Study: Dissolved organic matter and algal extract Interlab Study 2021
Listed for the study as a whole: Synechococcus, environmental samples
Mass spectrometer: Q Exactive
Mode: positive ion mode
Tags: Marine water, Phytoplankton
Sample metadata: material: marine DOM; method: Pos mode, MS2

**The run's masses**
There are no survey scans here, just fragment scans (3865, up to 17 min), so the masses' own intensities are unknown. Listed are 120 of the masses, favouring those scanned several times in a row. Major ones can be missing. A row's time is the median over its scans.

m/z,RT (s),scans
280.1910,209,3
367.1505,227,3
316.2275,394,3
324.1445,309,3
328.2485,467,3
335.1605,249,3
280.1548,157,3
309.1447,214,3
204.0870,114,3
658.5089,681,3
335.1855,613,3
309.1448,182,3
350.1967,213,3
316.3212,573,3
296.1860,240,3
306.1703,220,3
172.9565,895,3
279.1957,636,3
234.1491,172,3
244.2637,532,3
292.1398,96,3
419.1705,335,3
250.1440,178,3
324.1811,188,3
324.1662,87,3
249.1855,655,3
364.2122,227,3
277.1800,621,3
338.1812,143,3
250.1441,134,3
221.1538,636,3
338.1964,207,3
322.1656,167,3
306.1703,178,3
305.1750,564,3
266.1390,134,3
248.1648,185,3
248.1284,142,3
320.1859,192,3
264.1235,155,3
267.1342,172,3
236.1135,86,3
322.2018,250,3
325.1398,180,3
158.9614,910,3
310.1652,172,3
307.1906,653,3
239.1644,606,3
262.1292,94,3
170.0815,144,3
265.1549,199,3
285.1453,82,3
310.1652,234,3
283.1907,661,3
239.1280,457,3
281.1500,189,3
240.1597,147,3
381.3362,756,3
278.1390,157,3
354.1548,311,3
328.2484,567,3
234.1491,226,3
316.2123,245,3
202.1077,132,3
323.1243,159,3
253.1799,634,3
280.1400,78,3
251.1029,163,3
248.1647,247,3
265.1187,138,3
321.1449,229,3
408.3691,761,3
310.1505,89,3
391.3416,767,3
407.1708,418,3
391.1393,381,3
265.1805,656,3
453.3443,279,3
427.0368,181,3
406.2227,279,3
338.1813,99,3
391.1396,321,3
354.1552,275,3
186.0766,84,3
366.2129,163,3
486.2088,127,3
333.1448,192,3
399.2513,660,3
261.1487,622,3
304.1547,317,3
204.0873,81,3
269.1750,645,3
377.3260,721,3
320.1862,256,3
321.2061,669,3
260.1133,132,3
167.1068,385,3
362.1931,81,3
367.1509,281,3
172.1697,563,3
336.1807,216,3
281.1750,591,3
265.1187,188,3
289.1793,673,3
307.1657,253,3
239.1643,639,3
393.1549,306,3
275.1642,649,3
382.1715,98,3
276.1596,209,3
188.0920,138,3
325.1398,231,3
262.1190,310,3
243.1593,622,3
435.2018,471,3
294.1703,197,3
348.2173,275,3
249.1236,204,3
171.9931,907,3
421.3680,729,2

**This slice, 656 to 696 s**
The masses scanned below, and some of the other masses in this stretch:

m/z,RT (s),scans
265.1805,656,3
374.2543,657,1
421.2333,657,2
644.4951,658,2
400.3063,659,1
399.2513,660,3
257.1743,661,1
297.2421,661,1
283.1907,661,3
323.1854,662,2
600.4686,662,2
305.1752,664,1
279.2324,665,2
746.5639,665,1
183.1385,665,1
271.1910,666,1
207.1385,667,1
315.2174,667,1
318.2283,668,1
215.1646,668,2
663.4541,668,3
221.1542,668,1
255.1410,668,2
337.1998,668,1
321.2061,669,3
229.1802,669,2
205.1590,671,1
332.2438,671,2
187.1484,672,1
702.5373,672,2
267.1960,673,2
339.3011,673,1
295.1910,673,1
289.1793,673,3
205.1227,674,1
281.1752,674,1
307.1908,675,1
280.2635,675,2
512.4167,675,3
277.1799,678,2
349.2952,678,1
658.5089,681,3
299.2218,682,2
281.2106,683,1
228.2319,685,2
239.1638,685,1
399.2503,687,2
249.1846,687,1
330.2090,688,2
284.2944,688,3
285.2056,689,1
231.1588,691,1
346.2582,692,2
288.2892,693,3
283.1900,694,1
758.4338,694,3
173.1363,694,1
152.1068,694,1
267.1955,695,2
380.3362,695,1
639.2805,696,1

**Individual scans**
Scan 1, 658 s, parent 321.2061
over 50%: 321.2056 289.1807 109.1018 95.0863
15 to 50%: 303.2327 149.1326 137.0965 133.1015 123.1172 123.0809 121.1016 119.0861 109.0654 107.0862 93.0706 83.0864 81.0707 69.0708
The ion is C19H29O4+. (p = 1.00).
Annotated peaks: 321.2056 = C19H29O4+ precursor | 289.1807 = C18H25O3+ (CH4O lost) | 149.1326 = C11H17+ | 137.0965 = C9H13O+ | 123.1172 = C9H15+ | 119.0861 = C9H11+ | 109.1018 = C8H13+ | 109.0654 = C7H9O+ | 107.0862 = C8H11+ | 95.0863 = C7H11+ | 93.0706 = C7H9+ | 83.0864 = C6H11+ | 81.0707 = C6H9+ | 69.0708 = C5H9+

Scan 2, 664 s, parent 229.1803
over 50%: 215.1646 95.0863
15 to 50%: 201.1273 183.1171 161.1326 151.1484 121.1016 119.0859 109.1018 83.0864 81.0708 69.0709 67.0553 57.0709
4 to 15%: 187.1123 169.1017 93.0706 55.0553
Ion C13H25O3+, likely [M+H]+ of C13H24O3; structure open. (p = 0.91).
Annotated peaks: 215.1646 = C12H23O3+ (CH2 lost) | 161.1326 = C12H17+ | 151.1484 = C11H19+ (C2H6O3 lost) | 119.0859 = C9H11+ | 109.1018 = C8H13+ | 95.0863 = C7H11+ | 93.0706 = C7H9+ | 83.0864 = C6H11+ | 81.0708 = C6H9+ | 69.0709 = C5H9+ | 67.0553 = C5H7+ | 57.0709 = C4H9+ | 55.0553 = C4H7+

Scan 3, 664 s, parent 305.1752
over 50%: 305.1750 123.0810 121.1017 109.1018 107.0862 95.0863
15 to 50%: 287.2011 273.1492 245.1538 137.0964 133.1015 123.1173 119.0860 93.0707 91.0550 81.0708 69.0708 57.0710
The ion is C18H25O4+. (p = 1.00).
Annotated peaks: 305.1750 = C18H25O4+ precursor | 273.1492 = C17H21O3+ (CH4O lost) | 245.1538 = C16H21O2+ (C2H4O2 lost) | 137.0964 = C9H13O+ | 123.1173 = C9H15+ | 119.0860 = C9H11+ | 109.1018 = C8H13+ | 107.0862 = C8H11+ | 95.0863 = C7H11+ | 93.0707 = C7H9+ | 91.0550 = C7H7+ | 81.0708 = C6H9+ | 69.0708 = C5H9+ | 57.0710 = C4H9+

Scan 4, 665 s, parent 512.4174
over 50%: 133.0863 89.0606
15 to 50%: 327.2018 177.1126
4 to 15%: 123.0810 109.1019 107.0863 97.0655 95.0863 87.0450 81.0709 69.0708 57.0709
Ion C26H58NO8+, likely [M+NH4]+ of C26H54O8; structure open. (p = 0.92). Class: Organooxygen compounds.
Annotated peaks: 327.2018 = C14H31O8+ | 177.1126 = C8H17O4+ | 109.1019 = C8H13+ | 107.0863 = C8H11+ | 97.0655 = C6H9O+ | 95.0863 = C7H11+ | 89.0606 = C4H9O2+ | 87.0450 = C4H7O2+ | 81.0709 = C6H9+ | 69.0708 = C5H9+ | 57.0709 = C4H9+

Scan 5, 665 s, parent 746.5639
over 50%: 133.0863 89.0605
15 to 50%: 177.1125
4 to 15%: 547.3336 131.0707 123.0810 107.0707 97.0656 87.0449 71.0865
Tentative composition C37H80NO13+. (p = 0.66). Class: Organooxygen compounds.
Ranked candidates for C37H76O13 [M+NH4]+: CCCCCCCCCCCCCOCCOCCOCCOCCOCCOCCOCCOCCOCCOCCOCCOCCO, p=0.16 | CCCCCCCCCCCC(C)OCCOCCOCCOCCOCCOCCOCCOCCOCCOCCOCCOCCO (in silico), p=0.06 | none of these, p=0.78
Annotated peaks: 547.3336 = C24H51O13+ | 177.1125 = C8H17O4+ | 131.0707 = C6H11O3+ | 107.0707 = C4H11O3+ | 97.0656 = C6H9O+ | 89.0605 = C4H9O2+ | 87.0449 = C4H7O2+ | 71.0865 = C5H11+

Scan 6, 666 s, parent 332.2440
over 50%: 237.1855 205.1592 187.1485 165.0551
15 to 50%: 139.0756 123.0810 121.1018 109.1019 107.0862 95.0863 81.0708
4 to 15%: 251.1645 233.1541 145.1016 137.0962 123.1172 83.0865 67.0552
Ion C17H34NO5+, likely [M+NH4]+ of C17H30O5; structure open. (p = 0.96).
Annotated peaks: 251.1645 = C15H23O3+ | 237.1855 = C15H25O2+ | 233.1541 = C15H21O2+ | 205.1592 = C14H21O+ | 187.1485 = C14H19+ | 165.0551 = C9H9O3+ | 145.1016 = C11H13+ | 139.0756 = C8H11O2+ | 137.0962 = C9H13O+ | 123.1172 = C9H15+ | 109.1019 = C8H13+ | 107.0862 = C8H11+ | 95.0863 = C7H11+ | 83.0865 = C6H11+ | 81.0708 = C6H9+ | 67.0552 = C5H7+

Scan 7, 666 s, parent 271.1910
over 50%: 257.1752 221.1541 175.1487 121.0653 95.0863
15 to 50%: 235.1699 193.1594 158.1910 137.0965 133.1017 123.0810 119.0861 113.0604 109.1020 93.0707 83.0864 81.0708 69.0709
Ion C15H27O4+, likely [M+H]+ of C15H26O4; structure open. (p = 0.86).
Annotated peaks: 257.1752 = C14H25O4+ (CH2 lost) | 235.1699 = C15H23O2+ (2 H2O lost) | 221.1541 = C14H21O2+ | 193.1594 = C13H21O+ (C2H6O3 lost) | 175.1487 = C13H19+ | 137.0965 = C9H13O+ | 121.0653 = C8H9O+ | 119.0861 = C9H11+ | 113.0604 = C6H9O2+ | 109.1020 = C8H13+ | 95.0863 = C7H11+ | 93.0707 = C7H9+ | 83.0864 = C6H11+ | 81.0708 = C6H9+ | 69.0709 = C5H9+

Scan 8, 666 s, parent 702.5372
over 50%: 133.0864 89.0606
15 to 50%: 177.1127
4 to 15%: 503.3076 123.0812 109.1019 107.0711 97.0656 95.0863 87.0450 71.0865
Ion C35H76NO12+, likely [M+NH4]+ of C35H72O12; structure open. (p = 0.83). Class: Organooxygen compounds.
Ranked candidates for C35H72O12 [M+NH4]+: CCCCCCCCCCCCCOCCOCCOCCOCCOCCOCCOCCOCCOCCOCCOCCO, p=0.46 | CC(C)CCCCCCCCCCOCCOCCOCCOCCOCCOCCOCCOCCOCCOCCOCCO, p=0.04 | none of these, p=0.50
Annotated peaks: 503.3076 = C22H47O12+ | 177.1127 = C8H17O4+ | 109.1019 = C8H13+ | 107.0711 = C4H11O3+ | 97.0656 = C6H9O+ | 95.0863 = C7H11+ | 89.0606 = C4H9O2+ | 87.0450 = C4H7O2+ | 71.0865 = C5H11+

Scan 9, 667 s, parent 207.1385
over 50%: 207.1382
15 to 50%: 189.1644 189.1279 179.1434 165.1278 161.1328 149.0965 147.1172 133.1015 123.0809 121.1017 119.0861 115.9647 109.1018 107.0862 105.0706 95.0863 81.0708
The ion is C13H19O2+. (p = 1.00).
Annotated peaks: 207.1382 = C13H19O2+ precursor | 189.1279 = C13H17O+ (H2O lost) | 179.1434 = C12H19O+ (CO lost) | 165.1278 = C11H17O+ (C2H2O lost) | 161.1328 = C12H17+ (CH2O2 lost) | 149.0965 = C10H13O+ (C3H6O lost) | 147.1172 = C11H15+ (C2H4O2 lost) | 119.0861 = C9H11+ (C4H8O2 lost) | 109.1018 = C8H13+ (C5H6O2 lost) | 107.0862 = C8H11+ | 105.0706 = C8H9+ | 95.0863 = C7H11+ | 81.0708 = C6H9+

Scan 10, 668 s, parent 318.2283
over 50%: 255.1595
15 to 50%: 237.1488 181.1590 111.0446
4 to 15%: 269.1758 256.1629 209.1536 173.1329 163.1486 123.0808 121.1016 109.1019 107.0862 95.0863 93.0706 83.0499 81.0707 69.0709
Ion C16H32NO5+, likely [M+NH4]+ of C16H28O5; structure open. (p = 0.96).
Annotated peaks: 269.1758 = C15H25O4+ | 255.1595 = C14H23O4+ | 237.1488 = C14H21O3+ | 209.1536 = C13H21O2+ | 181.1590 = C12H21O+ | 173.1329 = C13H17+ | 163.1486 = C12H19+ | 111.0446 = C6H7O2+ | 109.1019 = C8H13+ | 107.0862 = C8H11+ | 95.0863 = C7H11+ | 93.0706 = C7H9+ | 83.0499 = C5H7O+ | 81.0707 = C6H9+ | 69.0709 = C5H9+

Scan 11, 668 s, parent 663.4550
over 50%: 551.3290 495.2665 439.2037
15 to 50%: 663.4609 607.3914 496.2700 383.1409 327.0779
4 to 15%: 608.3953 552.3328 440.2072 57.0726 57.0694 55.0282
Putatively Tris(2,4-di-tert-butylphenyl)phosphate (C42H63O4P, [M+H]+): CC(C)(C)c1ccc(OP(=O)(Oc2ccc(C(C)(C)C)cc2C(C)(C)C)Oc2ccc(C(C)(C)C)cc2C(C)(C)C)c(C(C)(C)C)c1.
Annotated peaks: 663.4609 = C42H64O4P+ precursor | 607.3914 = C38H56O4P+ (C4H8 lost) | 551.3290 = C34H48O4P+ | 495.2665 = C30H40O4P+ | 439.2037 = C26H32O4P+ | 383.1409 = C22H24O4P+ | 327.0779 = C18H16O4P+

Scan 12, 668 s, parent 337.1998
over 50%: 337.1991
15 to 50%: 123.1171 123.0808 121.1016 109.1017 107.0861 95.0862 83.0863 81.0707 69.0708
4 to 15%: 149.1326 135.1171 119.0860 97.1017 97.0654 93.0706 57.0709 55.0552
Elutes with scan 6, and the two masses fit one molecule, C17H30O5, as [M+NH4]+ there and [M+Na]+ here. The ion is then C17H30NaO5+.
Annotated peaks: 337.1991 = C17H30NaO5+ precursor | 149.1326 = C11H17+ | 135.1171 = C10H15+ | 123.1171 = C9H15+ | 119.0860 = C9H11+ | 109.1017 = C8H13+ | 107.0861 = C8H11+ | 97.1017 = C7H13+ | 97.0654 = C6H9O+ | 95.0862 = C7H11+ | 93.0706 = C7H9+ | 83.0863 = C6H11+ | 81.0707 = C6H9+ | 69.0708 = C5H9+ | 57.0709 = C4H9+ | 55.0552 = C4H7+

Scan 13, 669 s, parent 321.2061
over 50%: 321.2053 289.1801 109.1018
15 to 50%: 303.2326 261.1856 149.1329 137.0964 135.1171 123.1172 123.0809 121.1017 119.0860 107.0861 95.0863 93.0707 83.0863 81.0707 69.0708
The ion is C19H29O4+. (p = 1.00).
Annotated peaks: 321.2053 = C19H29O4+ precursor | 289.1801 = C18H25O3+ (CH4O lost) | 261.1856 = C17H25O2+ (C2H4O2 lost) | 149.1329 = C11H17+ | 137.0964 = C9H13O+ | 135.1171 = C10H15+ | 123.1172 = C9H15+ | 119.0860 = C9H11+ | 109.1018 = C8H13+ | 107.0861 = C8H11+ | 95.0863 = C7H11+ | 93.0707 = C7H9+ | 83.0863 = C6H11+ | 81.0707 = C6H9+ | 69.0708 = C5H9+

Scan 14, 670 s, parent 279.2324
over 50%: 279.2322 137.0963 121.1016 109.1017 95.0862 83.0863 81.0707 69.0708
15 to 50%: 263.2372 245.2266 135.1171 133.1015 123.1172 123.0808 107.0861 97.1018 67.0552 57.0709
The ion is C18H31O2+. (p = 1.00). Class: Fatty Acyls. Possibly formed in the source.
Annotated peaks: 279.2322 = C18H31O2+ precursor | 137.0963 = C9H13O+ | 135.1171 = C10H15+ | 123.1172 = C9H15+ | 109.1017 = C8H13+ | 107.0861 = C8H11+ | 97.1018 = C7H13+ | 95.0862 = C7H11+ | 83.0863 = C6H11+ | 81.0707 = C6H9+ | 69.0708 = C5H9+ | 67.0552 = C5H7+ | 57.0709 = C4H9+

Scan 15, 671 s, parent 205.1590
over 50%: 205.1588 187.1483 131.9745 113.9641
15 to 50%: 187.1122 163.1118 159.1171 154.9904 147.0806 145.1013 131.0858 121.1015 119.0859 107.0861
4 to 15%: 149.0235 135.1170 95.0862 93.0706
The ion is C14H21O+. (p = 1.00).
Annotated peaks: 205.1588 = C14H21O+ precursor | 187.1483 = C14H19+ (H2O lost) | 163.1118 = C11H15O+ (C3H6 lost) | 159.1171 = C12H15+ (C2H6O lost) | 147.0806 = C10H11O+ (C4H10 lost) | 145.1013 = C11H13+ (C3H8O lost) | 135.1170 = C10H15+ (C4H6O lost) | 131.0858 = C10H11+ (C4H10O lost) | 119.0859 = C9H11+ (C5H10O lost) | 107.0861 = C8H11+ (C6H10O lost) | 95.0862 = C7H11+ | 93.0706 = C7H9+

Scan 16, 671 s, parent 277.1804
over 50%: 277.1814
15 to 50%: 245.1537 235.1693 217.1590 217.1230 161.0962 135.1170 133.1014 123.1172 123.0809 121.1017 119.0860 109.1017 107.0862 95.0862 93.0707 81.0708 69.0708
The ion is C17H25O3+. (p = 1.00).
Annotated peaks: 277.1814 = C17H25O3+ precursor | 245.1537 = C16H21O2+ (CH4O lost) | 235.1693 = C15H23O2+ (C2H2O lost) | 217.1590 = C15H21O+ (C2H4O2 lost) | 217.1230 = C14H17O2+ (C3H8O lost) | 161.0962 = C11H13O+ | 135.1170 = C10H15+ | 123.1172 = C9H15+ | 119.0860 = C9H11+ | 109.1017 = C8H13+ | 107.0862 = C8H11+ | 95.0862 = C7H11+ | 93.0707 = C7H9+ | 81.0708 = C6H9+ | 69.0708 = C5H9+

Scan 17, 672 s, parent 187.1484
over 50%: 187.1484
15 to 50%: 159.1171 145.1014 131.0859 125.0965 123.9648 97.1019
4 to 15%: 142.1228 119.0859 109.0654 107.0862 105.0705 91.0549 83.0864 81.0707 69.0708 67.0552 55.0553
Tentative composition C14H19+. (p = 0.89).
Annotated peaks: 187.1484 = C14H19+ precursor | 159.1171 = C12H15+ (C2H4 lost) | 145.1014 = C11H13+ (C3H6 lost) | 131.0859 = C10H11+ (C4H8 lost) | 119.0859 = C9H11+ (C5H8 lost) | 107.0862 = C8H11+ (C6H8 lost) | 105.0705 = C8H9+ (C6H10 lost) | 97.1019 = C7H13+ (C7H6 lost) | 91.0549 = C7H7+ (C7H12 lost) | 83.0864 = C6H11+ | 81.0707 = C6H9+ | 69.0708 = C5H9+ | 67.0552 = C5H7+ | 55.0553 = C4H7+

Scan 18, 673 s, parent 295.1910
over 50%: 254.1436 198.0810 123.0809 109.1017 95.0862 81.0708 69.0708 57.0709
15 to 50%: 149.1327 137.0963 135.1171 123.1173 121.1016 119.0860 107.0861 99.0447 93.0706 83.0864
Ion C17H27O4+, likely [M+H]+ of C17H26O4; structure open. (p = 0.87).
Annotated peaks: 149.1327 = C11H17+ | 137.0963 = C9H13O+ | 135.1171 = C10H15+ | 123.1173 = C9H15+ | 119.0860 = C9H11+ | 109.1017 = C8H13+ | 107.0861 = C8H11+ | 99.0447 = C5H7O2+ | 95.0862 = C7H11+ | 93.0706 = C7H9+ | 83.0864 = C6H11+ | 81.0708 = C6H9+ | 69.0708 = C5H9+ | 57.0709 = C4H9+

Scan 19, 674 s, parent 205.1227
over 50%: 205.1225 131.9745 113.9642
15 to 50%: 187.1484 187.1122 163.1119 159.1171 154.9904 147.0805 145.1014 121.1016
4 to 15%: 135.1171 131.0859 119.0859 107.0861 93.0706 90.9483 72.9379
The ion is C13H17O2+. This scan alone may not settle the call.

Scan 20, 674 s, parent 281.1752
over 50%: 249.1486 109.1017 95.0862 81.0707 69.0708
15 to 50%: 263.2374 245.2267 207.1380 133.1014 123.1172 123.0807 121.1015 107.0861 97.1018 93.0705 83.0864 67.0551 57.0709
Ion C16H25O4+, likely [M+H]+ of C16H24O4; structure open. (p = 0.83).
Annotated peaks: 249.1486 = C15H21O3+ (CH4O lost) | 207.1380 = C13H19O2+ (C3H6O2 lost) | 123.1172 = C9H15+ | 109.1017 = C8H13+ | 107.0861 = C8H11+ | 97.1018 = C7H13+ | 95.0862 = C7H11+ | 93.0705 = C7H9+ | 83.0864 = C6H11+ | 81.0707 = C6H9+ | 69.0708 = C5H9+ | 67.0551 = C5H7+ | 57.0709 = C4H9+

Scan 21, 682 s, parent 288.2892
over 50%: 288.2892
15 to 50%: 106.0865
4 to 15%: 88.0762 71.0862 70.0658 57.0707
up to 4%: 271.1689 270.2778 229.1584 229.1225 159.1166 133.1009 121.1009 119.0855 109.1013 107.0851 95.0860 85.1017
Tentative composition C17H38NO2+. (p = 0.85).
Ranked candidates for C17H34O2 [M+NH4]+: Methyl hexadecanoate, CCCCCCCCCCCCCCCC(=O)OC, p=0.24 | FA 17:0, CCCCCCCCCCCCCCCCC(=O)O, p=0.07 | none of these, p=0.69
Annotated peaks: 288.2892 = C17H38NO2+ precursor | 109.1013 = C8H13+ | 107.0851 = C8H11+ | 106.0865 = C4H12NO2+ | 95.0860 = C7H11+ | 88.0762 = C4H10NO+ | 85.1017 = C6H13+ | 71.0862 = C5H11+ | 70.0658 = C4H8N+ | 57.0707 = C4H9+

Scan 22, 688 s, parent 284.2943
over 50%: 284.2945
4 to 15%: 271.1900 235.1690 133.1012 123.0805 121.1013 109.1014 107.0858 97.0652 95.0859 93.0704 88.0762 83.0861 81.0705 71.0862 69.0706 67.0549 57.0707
Ion C18H38NO+, likely [M+H]+ of C18H37NO; structure open. (p = 0.77).
Annotated peaks: 284.2945 = C18H38NO+ precursor | 109.1014 = C8H13+ | 107.0858 = C8H11+ | 97.0652 = C6H9O+ | 95.0859 = C7H11+ | 93.0704 = C7H9+ | 88.0762 = C4H10NO+ | 83.0861 = C6H11+ | 81.0705 = C6H9+ | 71.0862 = C5H11+ | 69.0706 = C5H9+ | 67.0549 = C5H7+ | 57.0707 = C4H9+

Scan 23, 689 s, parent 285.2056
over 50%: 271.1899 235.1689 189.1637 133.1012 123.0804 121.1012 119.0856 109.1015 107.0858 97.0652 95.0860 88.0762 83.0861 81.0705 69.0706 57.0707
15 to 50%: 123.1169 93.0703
Ion C16H29O4+, likely [M+H]+ of C16H28O4; structure open. (p = 0.85).
Annotated peaks: 271.1899 = C15H27O4+ (CH2 lost) | 235.1689 = C15H23O2+ | 189.1637 = C14H21+ | 123.1169 = C9H15+ | 119.0856 = C9H11+ | 109.1015 = C8H13+ | 107.0858 = C8H11+ | 97.0652 = C6H9O+ | 95.0860 = C7H11+ | 93.0703 = C7H9+ | 83.0861 = C6H11+ | 81.0705 = C6H9+ | 69.0706 = C5H9+ | 57.0707 = C4H9+

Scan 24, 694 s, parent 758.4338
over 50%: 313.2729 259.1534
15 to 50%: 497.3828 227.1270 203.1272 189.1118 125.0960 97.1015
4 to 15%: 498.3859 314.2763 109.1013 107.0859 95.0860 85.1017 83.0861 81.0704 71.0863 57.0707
Ion C35H68NO14S+, likely [M+NH4]+ of C35H64O14S; structure open. (p = 0.93). Class: Glycerolipids.
Annotated peaks: 189.1118 = C9H17O4+ | 125.0960 = C8H13O+ | 109.1013 = C8H13+ | 107.0859 = C8H11+ | 97.1015 = C7H13+ | 95.0860 = C7H11+ | 85.1017 = C6H13+ | 83.0861 = C6H11+ | 81.0704 = C6H9+ | 71.0863 = C5H11+ | 57.0707 = C4H9+

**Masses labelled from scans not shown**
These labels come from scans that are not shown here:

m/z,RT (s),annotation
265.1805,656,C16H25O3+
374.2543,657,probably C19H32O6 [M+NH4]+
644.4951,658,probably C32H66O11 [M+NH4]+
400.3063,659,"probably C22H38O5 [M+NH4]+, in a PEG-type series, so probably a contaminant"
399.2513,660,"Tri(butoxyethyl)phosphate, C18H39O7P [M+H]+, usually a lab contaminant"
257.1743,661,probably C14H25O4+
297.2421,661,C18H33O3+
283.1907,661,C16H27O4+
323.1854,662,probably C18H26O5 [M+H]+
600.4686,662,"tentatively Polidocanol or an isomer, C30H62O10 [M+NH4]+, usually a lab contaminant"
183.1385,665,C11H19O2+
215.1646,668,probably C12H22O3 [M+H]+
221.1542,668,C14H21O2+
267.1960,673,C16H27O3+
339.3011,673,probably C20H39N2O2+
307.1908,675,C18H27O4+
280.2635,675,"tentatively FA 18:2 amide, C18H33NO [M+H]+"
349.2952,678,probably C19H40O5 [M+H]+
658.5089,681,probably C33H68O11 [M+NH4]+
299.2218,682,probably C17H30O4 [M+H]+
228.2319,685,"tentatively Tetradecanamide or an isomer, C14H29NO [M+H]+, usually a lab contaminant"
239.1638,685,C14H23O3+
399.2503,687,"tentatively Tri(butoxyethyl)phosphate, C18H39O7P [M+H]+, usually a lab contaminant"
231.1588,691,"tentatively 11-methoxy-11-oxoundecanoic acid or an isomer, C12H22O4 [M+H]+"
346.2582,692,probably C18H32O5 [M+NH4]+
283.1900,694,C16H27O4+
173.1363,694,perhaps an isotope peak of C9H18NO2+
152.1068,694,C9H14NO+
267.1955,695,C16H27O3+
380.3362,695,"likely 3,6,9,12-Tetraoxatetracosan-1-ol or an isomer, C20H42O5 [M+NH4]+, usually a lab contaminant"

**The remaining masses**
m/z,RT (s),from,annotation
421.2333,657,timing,"probably [M+Na]+ of the molecule that gives 399.2513 (Tri(butoxyethyl)phosphate), usually a lab contaminant"
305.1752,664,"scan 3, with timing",probably [M+H-H2O]+ of the molecule that gives 323.1854 (C18H26O5)
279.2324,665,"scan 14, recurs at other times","C18H31O2+ (perhaps background, or a peak's tail)"
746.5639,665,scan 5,tentatively C37H80NO13+
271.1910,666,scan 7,probably C15H26O4 [M+H]+
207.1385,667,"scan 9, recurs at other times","C13H19O2+ (perhaps background, or a peak's tail)"
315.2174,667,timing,probably [M+H]+ of the molecule that gives 332.2438 (C17H30O5)
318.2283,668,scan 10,probably C16H28O5 [M+NH4]+
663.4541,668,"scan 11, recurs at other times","putatively Tris(2,4-di-tert-butylphenyl)phosphate, C42H63O4P [M+H]+, usually a lab contaminant (perhaps background, or a peak's tail)"
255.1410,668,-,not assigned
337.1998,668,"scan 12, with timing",probably [M+Na]+ of the molecule that gives 332.2438 (C17H30O5)
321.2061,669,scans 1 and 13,C19H29O4+
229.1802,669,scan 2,probably C13H24O3 [M+H]+
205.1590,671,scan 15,C14H21O+
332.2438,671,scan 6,probably C17H30O5 [M+NH4]+
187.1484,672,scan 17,tentatively C14H19+
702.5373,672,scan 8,probably C35H72O12 [M+NH4]+
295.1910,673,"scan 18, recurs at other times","probably C17H26O4 [M+H]+ (perhaps background, or a peak's tail)"
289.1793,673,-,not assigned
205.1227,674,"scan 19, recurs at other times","probably C13H17O2+ (perhaps background, or a peak's tail)"
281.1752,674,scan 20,probably C16H24O4 [M+H]+
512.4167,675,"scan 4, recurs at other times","probably C26H54O8 [M+NH4]+ (perhaps background, or a peak's tail)"
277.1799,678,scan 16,C17H25O3+
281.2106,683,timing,probably [M+H-H2O]+ of the molecule that gives 299.2218 (C17H30O4)
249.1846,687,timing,probably [M+H-2H2O]+ of the molecule that gives 285.2056 (C16H28O4)
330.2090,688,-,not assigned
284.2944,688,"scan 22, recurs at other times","probably C18H37NO [M+H]+ (perhaps background, or a peak's tail)"
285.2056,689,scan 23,probably C16H28O4 [M+H]+
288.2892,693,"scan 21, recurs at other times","tentatively C17H38NO2+ (perhaps background, or a peak's tail)"
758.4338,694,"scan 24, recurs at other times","probably C35H64O14S [M+NH4]+ (perhaps background, or a peak's tail)"
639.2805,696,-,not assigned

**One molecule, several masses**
- At 660 s, 2 masses probably come from one molecule, Tri(butoxyethyl)phosphate (C18H39O7P), usually a lab contaminant: 399.2513 [M+H]+ and 421.2333 [M+Na]+.
- At 662 s, 2 masses probably come from one molecule, C18H26O5: 323.1854 [M+H]+ and 305.1752 [M+H-H2O]+.
- At 671 s, 3 masses probably come from one molecule, C17H30O5: 332.2438 [M+NH4]+, 315.2174 [M+H]+ and 337.1998 [M+Na]+.
- At 682 s, 2 masses probably come from one molecule, C17H30O4: 299.2218 [M+H]+ and 281.2106 [M+H-H2O]+.
- At 689 s, 2 masses probably come from one molecule, C16H28O4: 285.2056 [M+H]+ and 249.1846 [M+H-2H2O]+.